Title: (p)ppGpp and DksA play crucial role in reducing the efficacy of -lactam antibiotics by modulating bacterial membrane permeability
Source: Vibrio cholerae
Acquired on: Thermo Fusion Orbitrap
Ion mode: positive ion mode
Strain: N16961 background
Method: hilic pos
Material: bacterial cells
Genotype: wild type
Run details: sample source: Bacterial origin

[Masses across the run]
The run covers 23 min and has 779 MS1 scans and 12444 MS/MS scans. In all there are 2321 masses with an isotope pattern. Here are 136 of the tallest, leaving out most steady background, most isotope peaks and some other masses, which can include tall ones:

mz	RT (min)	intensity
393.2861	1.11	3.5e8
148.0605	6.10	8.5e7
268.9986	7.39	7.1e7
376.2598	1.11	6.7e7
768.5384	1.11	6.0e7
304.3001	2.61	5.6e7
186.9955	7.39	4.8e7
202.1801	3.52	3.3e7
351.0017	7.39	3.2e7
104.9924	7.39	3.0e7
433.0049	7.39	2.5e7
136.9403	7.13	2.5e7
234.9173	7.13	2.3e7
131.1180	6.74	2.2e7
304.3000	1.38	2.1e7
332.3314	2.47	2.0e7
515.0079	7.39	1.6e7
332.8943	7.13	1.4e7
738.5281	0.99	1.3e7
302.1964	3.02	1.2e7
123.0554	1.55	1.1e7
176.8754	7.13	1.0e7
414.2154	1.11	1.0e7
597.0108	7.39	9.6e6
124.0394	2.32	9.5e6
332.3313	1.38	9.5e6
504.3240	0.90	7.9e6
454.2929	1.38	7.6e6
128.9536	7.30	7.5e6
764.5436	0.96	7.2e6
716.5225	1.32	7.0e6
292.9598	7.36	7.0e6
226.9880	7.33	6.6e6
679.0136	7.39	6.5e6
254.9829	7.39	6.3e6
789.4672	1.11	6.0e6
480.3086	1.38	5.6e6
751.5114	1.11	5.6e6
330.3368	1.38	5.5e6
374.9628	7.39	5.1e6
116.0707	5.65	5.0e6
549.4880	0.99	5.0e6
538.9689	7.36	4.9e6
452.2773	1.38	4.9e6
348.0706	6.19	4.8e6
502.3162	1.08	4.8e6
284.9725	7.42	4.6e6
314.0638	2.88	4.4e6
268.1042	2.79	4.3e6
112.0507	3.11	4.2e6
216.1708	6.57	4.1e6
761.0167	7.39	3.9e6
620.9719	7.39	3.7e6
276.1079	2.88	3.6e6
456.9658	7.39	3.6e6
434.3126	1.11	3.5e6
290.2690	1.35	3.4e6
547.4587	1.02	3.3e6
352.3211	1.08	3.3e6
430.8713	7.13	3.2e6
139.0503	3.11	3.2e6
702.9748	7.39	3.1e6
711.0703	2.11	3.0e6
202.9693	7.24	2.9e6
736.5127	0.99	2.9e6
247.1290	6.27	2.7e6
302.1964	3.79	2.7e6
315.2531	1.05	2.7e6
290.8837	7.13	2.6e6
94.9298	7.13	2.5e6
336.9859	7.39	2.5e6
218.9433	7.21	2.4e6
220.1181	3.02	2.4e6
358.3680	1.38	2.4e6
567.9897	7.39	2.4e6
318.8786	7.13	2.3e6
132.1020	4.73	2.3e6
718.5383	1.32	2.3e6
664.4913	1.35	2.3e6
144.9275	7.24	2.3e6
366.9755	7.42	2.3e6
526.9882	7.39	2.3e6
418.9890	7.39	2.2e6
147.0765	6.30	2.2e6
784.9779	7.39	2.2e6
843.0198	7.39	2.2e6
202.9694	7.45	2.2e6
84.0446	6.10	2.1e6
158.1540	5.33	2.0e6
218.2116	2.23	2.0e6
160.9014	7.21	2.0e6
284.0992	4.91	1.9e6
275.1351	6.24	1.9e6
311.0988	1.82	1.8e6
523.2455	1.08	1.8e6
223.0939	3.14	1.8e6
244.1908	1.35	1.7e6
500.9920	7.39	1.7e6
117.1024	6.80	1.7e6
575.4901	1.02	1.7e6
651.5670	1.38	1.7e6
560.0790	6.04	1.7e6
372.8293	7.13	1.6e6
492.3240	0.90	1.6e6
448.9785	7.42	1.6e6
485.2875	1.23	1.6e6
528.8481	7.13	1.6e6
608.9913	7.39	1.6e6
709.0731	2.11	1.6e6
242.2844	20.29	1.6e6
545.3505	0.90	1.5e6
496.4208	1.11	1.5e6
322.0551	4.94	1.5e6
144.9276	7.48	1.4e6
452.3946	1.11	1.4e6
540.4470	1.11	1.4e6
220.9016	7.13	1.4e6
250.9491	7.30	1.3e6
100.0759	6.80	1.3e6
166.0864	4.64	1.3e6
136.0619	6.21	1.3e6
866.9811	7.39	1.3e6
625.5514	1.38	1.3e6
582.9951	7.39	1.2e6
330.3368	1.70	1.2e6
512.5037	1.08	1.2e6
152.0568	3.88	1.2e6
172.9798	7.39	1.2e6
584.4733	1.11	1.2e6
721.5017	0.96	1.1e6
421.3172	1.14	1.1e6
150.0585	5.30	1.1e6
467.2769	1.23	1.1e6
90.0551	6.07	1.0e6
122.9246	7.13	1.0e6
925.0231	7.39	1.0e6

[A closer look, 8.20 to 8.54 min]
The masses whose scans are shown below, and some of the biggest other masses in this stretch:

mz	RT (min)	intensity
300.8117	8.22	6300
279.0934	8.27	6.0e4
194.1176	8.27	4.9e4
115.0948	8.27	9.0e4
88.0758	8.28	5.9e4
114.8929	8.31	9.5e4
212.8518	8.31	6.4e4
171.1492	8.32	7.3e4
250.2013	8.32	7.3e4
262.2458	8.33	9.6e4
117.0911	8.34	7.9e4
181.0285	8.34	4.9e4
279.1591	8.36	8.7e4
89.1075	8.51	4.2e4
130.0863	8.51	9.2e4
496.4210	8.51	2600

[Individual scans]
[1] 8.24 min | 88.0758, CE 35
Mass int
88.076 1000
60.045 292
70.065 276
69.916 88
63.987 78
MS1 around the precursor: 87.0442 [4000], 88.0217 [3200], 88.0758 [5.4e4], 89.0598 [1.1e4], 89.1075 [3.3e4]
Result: Composition C4H10NO+; not identified further. (p = 0.99).
Ranked candidates for C4H9NO [M+H]+:
  3-methylazetidin-2-ol, CC1CNC1O (0.26)
  Butyramide, CCCC(N)=O (0.12)
  N-ethylacetamide, CCNC(C)=O (0.11)
  something else (0.51)
Peak formulas, by exact mass:
  60.045 C2H6NO+ (loss of C2H4)
  70.065 C4H8N+ (loss of H2O)
  88.076 precursor

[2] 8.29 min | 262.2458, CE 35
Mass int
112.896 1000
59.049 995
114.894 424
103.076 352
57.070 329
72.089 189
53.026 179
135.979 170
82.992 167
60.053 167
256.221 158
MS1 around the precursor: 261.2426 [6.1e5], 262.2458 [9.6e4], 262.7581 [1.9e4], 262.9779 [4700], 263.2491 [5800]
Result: Composition C15H33O3+; not identified further. The selected precursor is its M+1 isotope peak.

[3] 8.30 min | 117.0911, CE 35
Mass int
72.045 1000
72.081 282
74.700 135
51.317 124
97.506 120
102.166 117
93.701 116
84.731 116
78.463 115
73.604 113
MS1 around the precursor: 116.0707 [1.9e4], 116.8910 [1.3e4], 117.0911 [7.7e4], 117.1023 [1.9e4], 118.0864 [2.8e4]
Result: C6H13O2+; most likely C6H12O2 as [M+H]+. No structure assigned. Much of the strong signal is not assigned to this ion.

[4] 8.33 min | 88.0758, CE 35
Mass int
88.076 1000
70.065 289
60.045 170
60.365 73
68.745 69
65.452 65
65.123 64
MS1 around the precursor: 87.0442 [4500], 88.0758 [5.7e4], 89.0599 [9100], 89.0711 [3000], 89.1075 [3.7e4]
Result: C4H10NO+; most likely C4H9NO as [M+H]+. No structure assigned. A better scan would help confirm this. (p = 0.91).
Peak formulas, by exact mass:
  60.045 C2H6NO+ (loss of C2H4)
  70.065 C4H8N+ (loss of H2O)
  88.076 precursor

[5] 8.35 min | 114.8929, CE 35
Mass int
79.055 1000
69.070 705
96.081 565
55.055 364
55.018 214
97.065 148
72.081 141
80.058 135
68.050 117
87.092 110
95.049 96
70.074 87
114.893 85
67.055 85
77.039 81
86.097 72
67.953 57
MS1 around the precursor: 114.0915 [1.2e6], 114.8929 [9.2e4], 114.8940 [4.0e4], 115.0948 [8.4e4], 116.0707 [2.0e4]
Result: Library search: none. No confident formula. The spectrum may be mixed.

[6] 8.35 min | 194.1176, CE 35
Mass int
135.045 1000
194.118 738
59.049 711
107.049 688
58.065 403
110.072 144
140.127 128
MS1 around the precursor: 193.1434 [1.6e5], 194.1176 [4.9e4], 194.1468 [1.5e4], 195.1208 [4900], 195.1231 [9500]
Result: Composition C11H16NO2+; not identified further. (p = 1.00).
Ranked candidates for C11H16NO2 [M]+:
  (4-carboxyphenyl)methyl-trimethylazanium, C[N+](C)(C)Cc1ccc(C(=O)O)cc1 (0.33)
  something else (0.67)
Peak formulas, by exact mass:
  58.065 C3H8N+ (loss of C8H8O2)
  59.049 C3H7O+ (loss of C8H9NO)
  107.049 C7H7O+ (loss of C4H9NO)
  135.045 C8H7O2+ (loss of C3H9N)
  194.118 precursor

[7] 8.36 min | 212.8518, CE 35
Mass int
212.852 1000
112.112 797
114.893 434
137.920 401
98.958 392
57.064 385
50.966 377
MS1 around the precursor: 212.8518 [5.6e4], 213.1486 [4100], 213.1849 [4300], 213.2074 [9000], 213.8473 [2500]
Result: Reads as inorganic or metal-containing ion. (p = 0.65)

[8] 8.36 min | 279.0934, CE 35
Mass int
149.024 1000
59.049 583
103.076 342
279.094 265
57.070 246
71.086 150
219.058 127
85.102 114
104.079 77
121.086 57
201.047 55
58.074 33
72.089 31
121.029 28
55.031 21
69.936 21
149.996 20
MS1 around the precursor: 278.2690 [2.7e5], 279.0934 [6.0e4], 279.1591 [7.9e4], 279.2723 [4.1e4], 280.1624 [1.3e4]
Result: Best ion formula, uncertain: C18H16OP+. Much of the strong signal is not assigned to this ion. The spectrum may be mixed.

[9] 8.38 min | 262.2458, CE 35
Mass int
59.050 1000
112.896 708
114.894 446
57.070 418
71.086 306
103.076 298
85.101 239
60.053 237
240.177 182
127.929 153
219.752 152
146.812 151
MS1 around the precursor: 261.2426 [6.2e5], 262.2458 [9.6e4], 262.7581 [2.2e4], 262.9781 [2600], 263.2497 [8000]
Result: C15H33O3+; most likely C15H32O3 as [M+H]+. No structure assigned. The selected precursor is its M+1 isotope peak. (p = 0.90)

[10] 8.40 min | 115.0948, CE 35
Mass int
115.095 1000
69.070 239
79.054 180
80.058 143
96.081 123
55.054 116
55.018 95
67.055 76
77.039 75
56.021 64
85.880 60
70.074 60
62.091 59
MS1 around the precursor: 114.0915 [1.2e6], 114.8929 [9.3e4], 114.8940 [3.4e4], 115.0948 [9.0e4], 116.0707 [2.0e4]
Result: [M+H]+ of C6H11NO; best candidate, uncertain: Caprolactam, OC1=NCCCCC1. The selected precursor is its M+1 isotope peak. (p = 0.68) The spectrum may be mixed.

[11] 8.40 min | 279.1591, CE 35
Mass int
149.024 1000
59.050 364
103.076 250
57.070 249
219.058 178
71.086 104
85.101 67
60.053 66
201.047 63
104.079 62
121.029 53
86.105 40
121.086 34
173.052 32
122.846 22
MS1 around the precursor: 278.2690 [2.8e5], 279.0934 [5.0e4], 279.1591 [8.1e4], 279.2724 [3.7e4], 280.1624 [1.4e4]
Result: C16H23O4+; most likely C16H22O4 as [M+H]+. No structure assigned. (p = 0.80) The spectrum may be mixed.
Ranked candidates for C16H22O4 [M+H]+:
  Dibutyl phthalate, CCCCOC(=O)c1ccccc1C(=O)OCCCC (0.29)
  Octyl hydrogen phthalate, CCCCCCCCOC(=O)c1ccccc1C(=O)O (0.07)
  Diisobutyl phthalate, CC(C)COC(=O)c1ccccc1C(=O)OCC(C)C (0.07)
  something else (0.57)
Peak formulas, by exact mass:
  57.070 C4H9+
  59.050 C3H7O+
  71.086 C5H11+
  85.101 C6H13+ (loss of C10H10O4)
  103.076 C5H11O2+ (loss of C11H12O2)
  121.029 C7H5O2+ (loss of C9H18O2)
  149.024 C8H5O3+ (loss of C8H18O)

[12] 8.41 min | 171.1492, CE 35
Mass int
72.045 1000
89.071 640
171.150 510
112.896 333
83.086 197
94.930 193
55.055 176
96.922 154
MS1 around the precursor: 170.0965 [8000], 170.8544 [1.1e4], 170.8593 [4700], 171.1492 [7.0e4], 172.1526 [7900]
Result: [M+H]+ of C9H18N2O; best candidate, uncertain: 3-Cyclohexyl-1,1-dimethylurea, CN(C)C(=O)NC1CCCCC1. (p = 0.60).
Ranked candidates for C9H18N2O [M+H]+:
  3-Cyclohexyl-1,1-dimethylurea, CN(C)C(=O)NC1CCCCC1 (0.60)
  N,N,4,4,6-pentamethyl-5,6-dihydro-1,3-oxazin-2-amine, CC1CC(C)(C)N=C(N(C)C)O1 (0.05)
  something else (0.35)
Peak formulas, by exact mass:
  55.055 C4H7+ (loss of C5H12N2O)
  72.045 C3H6NO+ (loss of C6H13N)
  83.086 C6H11+ (loss of C3H8N2O)
  89.071 C3H9N2O+ (loss of C6H10)
  171.150 precursor

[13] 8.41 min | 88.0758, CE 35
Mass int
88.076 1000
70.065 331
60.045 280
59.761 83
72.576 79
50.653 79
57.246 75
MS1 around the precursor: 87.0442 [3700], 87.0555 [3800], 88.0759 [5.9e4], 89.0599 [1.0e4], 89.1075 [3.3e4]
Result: C4H10NO+; most likely C4H9NO as [M+H]+. No structure assigned. (p = 0.98).
Ranked candidates for C4H9NO [M+H]+:
  N-ethylacetamide, CCNC(C)=O (0.23)
  something else (0.77)
Peak formulas, by exact mass:
  60.045 C2H6NO+ (loss of C2H4)
  70.065 C4H8N+ (loss of H2O)
  88.076 precursor

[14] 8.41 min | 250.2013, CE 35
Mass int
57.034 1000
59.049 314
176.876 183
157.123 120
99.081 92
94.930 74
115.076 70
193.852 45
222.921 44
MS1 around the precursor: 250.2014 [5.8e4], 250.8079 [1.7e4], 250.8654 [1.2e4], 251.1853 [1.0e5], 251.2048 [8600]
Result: Best ion formula, uncertain: C12H28NO4+. (p = 0.67).
Ranked candidates for C12H24O4 [M+NH4]+:
  C=CCOCC(C)OCC(C)OCC(C)O (0.31)
  2-[2-(2-prop-2-enoxypropoxy)propoxy]propan-1-ol, C=CCOC(C)COC(C)COC(C)CO (0.05)
  something else (0.64)
Peak formulas, by exact mass:
  57.034 C3H5O+
  59.049 C3H7O+ (loss of C9H21NO3)
  99.081 C6H11O+
  115.076 C6H11O2+
  157.123 C9H17O2+

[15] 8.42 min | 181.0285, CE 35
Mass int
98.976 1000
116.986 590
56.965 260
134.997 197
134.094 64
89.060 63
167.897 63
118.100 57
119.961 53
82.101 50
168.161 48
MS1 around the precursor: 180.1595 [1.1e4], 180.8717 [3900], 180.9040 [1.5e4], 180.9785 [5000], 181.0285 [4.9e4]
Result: Reads as inorganic or metal-containing ion. (p = 0.80)

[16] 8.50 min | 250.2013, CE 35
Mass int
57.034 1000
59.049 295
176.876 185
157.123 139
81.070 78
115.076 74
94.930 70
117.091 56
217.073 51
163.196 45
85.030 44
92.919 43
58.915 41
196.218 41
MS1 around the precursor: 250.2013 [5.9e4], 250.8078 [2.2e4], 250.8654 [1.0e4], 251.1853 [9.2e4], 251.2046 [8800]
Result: Best ion formula, uncertain: C12H28NO4+. (p = 0.67).
Ranked candidates for C12H24O4 [M+NH4]+:
  C=CCOCC(C)OCC(C)OCC(C)O (0.31)
  2-[2-(2-prop-2-enoxypropoxy)propoxy]propan-1-ol, C=CCOC(C)COC(C)COC(C)CO (0.05)
  something else (0.64)
Peak formulas, by exact mass:
  57.034 C3H5O+
  59.049 C3H7O+ (loss of C9H21NO3)
  81.070 C6H9+
  115.076 C6H11O2+
  117.091 C6H13O2+ (loss of C6H15NO2)
  157.123 C9H17O2+

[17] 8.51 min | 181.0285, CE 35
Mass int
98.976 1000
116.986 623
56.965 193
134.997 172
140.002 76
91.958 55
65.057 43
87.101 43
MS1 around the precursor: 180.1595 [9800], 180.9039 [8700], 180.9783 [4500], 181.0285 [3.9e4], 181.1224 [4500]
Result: Reads as inorganic or metal-containing ion. (p = 0.80)

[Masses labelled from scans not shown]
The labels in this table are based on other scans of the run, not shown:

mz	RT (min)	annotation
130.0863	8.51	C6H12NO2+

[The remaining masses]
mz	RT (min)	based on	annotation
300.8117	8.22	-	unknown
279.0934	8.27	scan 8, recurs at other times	tentatively C18H16OP+ (the spectrum may be mixed) (perhaps background, or a peak's tail)
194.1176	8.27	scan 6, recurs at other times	C11H16NO2+ (perhaps background, or a peak's tail)
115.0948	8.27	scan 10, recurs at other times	perhaps an isotope peak of C6H12NO+ (perhaps background, or a peak's tail)
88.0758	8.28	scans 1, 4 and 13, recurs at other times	probably C4H9NO [M+H]+ (perhaps background, or a peak's tail)
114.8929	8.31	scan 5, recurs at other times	unknown (perhaps background, or a peak's tail)
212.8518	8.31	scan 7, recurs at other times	probably an inorganic or metal-containing ion (perhaps background, or a peak's tail)
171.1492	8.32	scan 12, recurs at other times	tentatively 3-Cyclohexyl-1,1-dimethylurea, C9H18N2O [M+H]+ (perhaps background, or a peak's tail)
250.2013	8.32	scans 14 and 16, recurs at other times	tentatively C12H28NO4+ (perhaps background, or a peak's tail)
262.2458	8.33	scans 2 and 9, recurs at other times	perhaps an isotope peak of C15H33O3+ (perhaps background, or a peak's tail)
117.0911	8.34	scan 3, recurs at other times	probably C6H12O2 [M+H]+ (the spectrum may be mixed) (perhaps background, or a peak's tail)
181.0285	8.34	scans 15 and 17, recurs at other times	probably an inorganic or metal-containing ion (perhaps background, or a peak's tail)
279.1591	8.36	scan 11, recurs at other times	probably C16H22O4 [M+H]+ (the spectrum may be mixed) (perhaps background, or a peak's tail)
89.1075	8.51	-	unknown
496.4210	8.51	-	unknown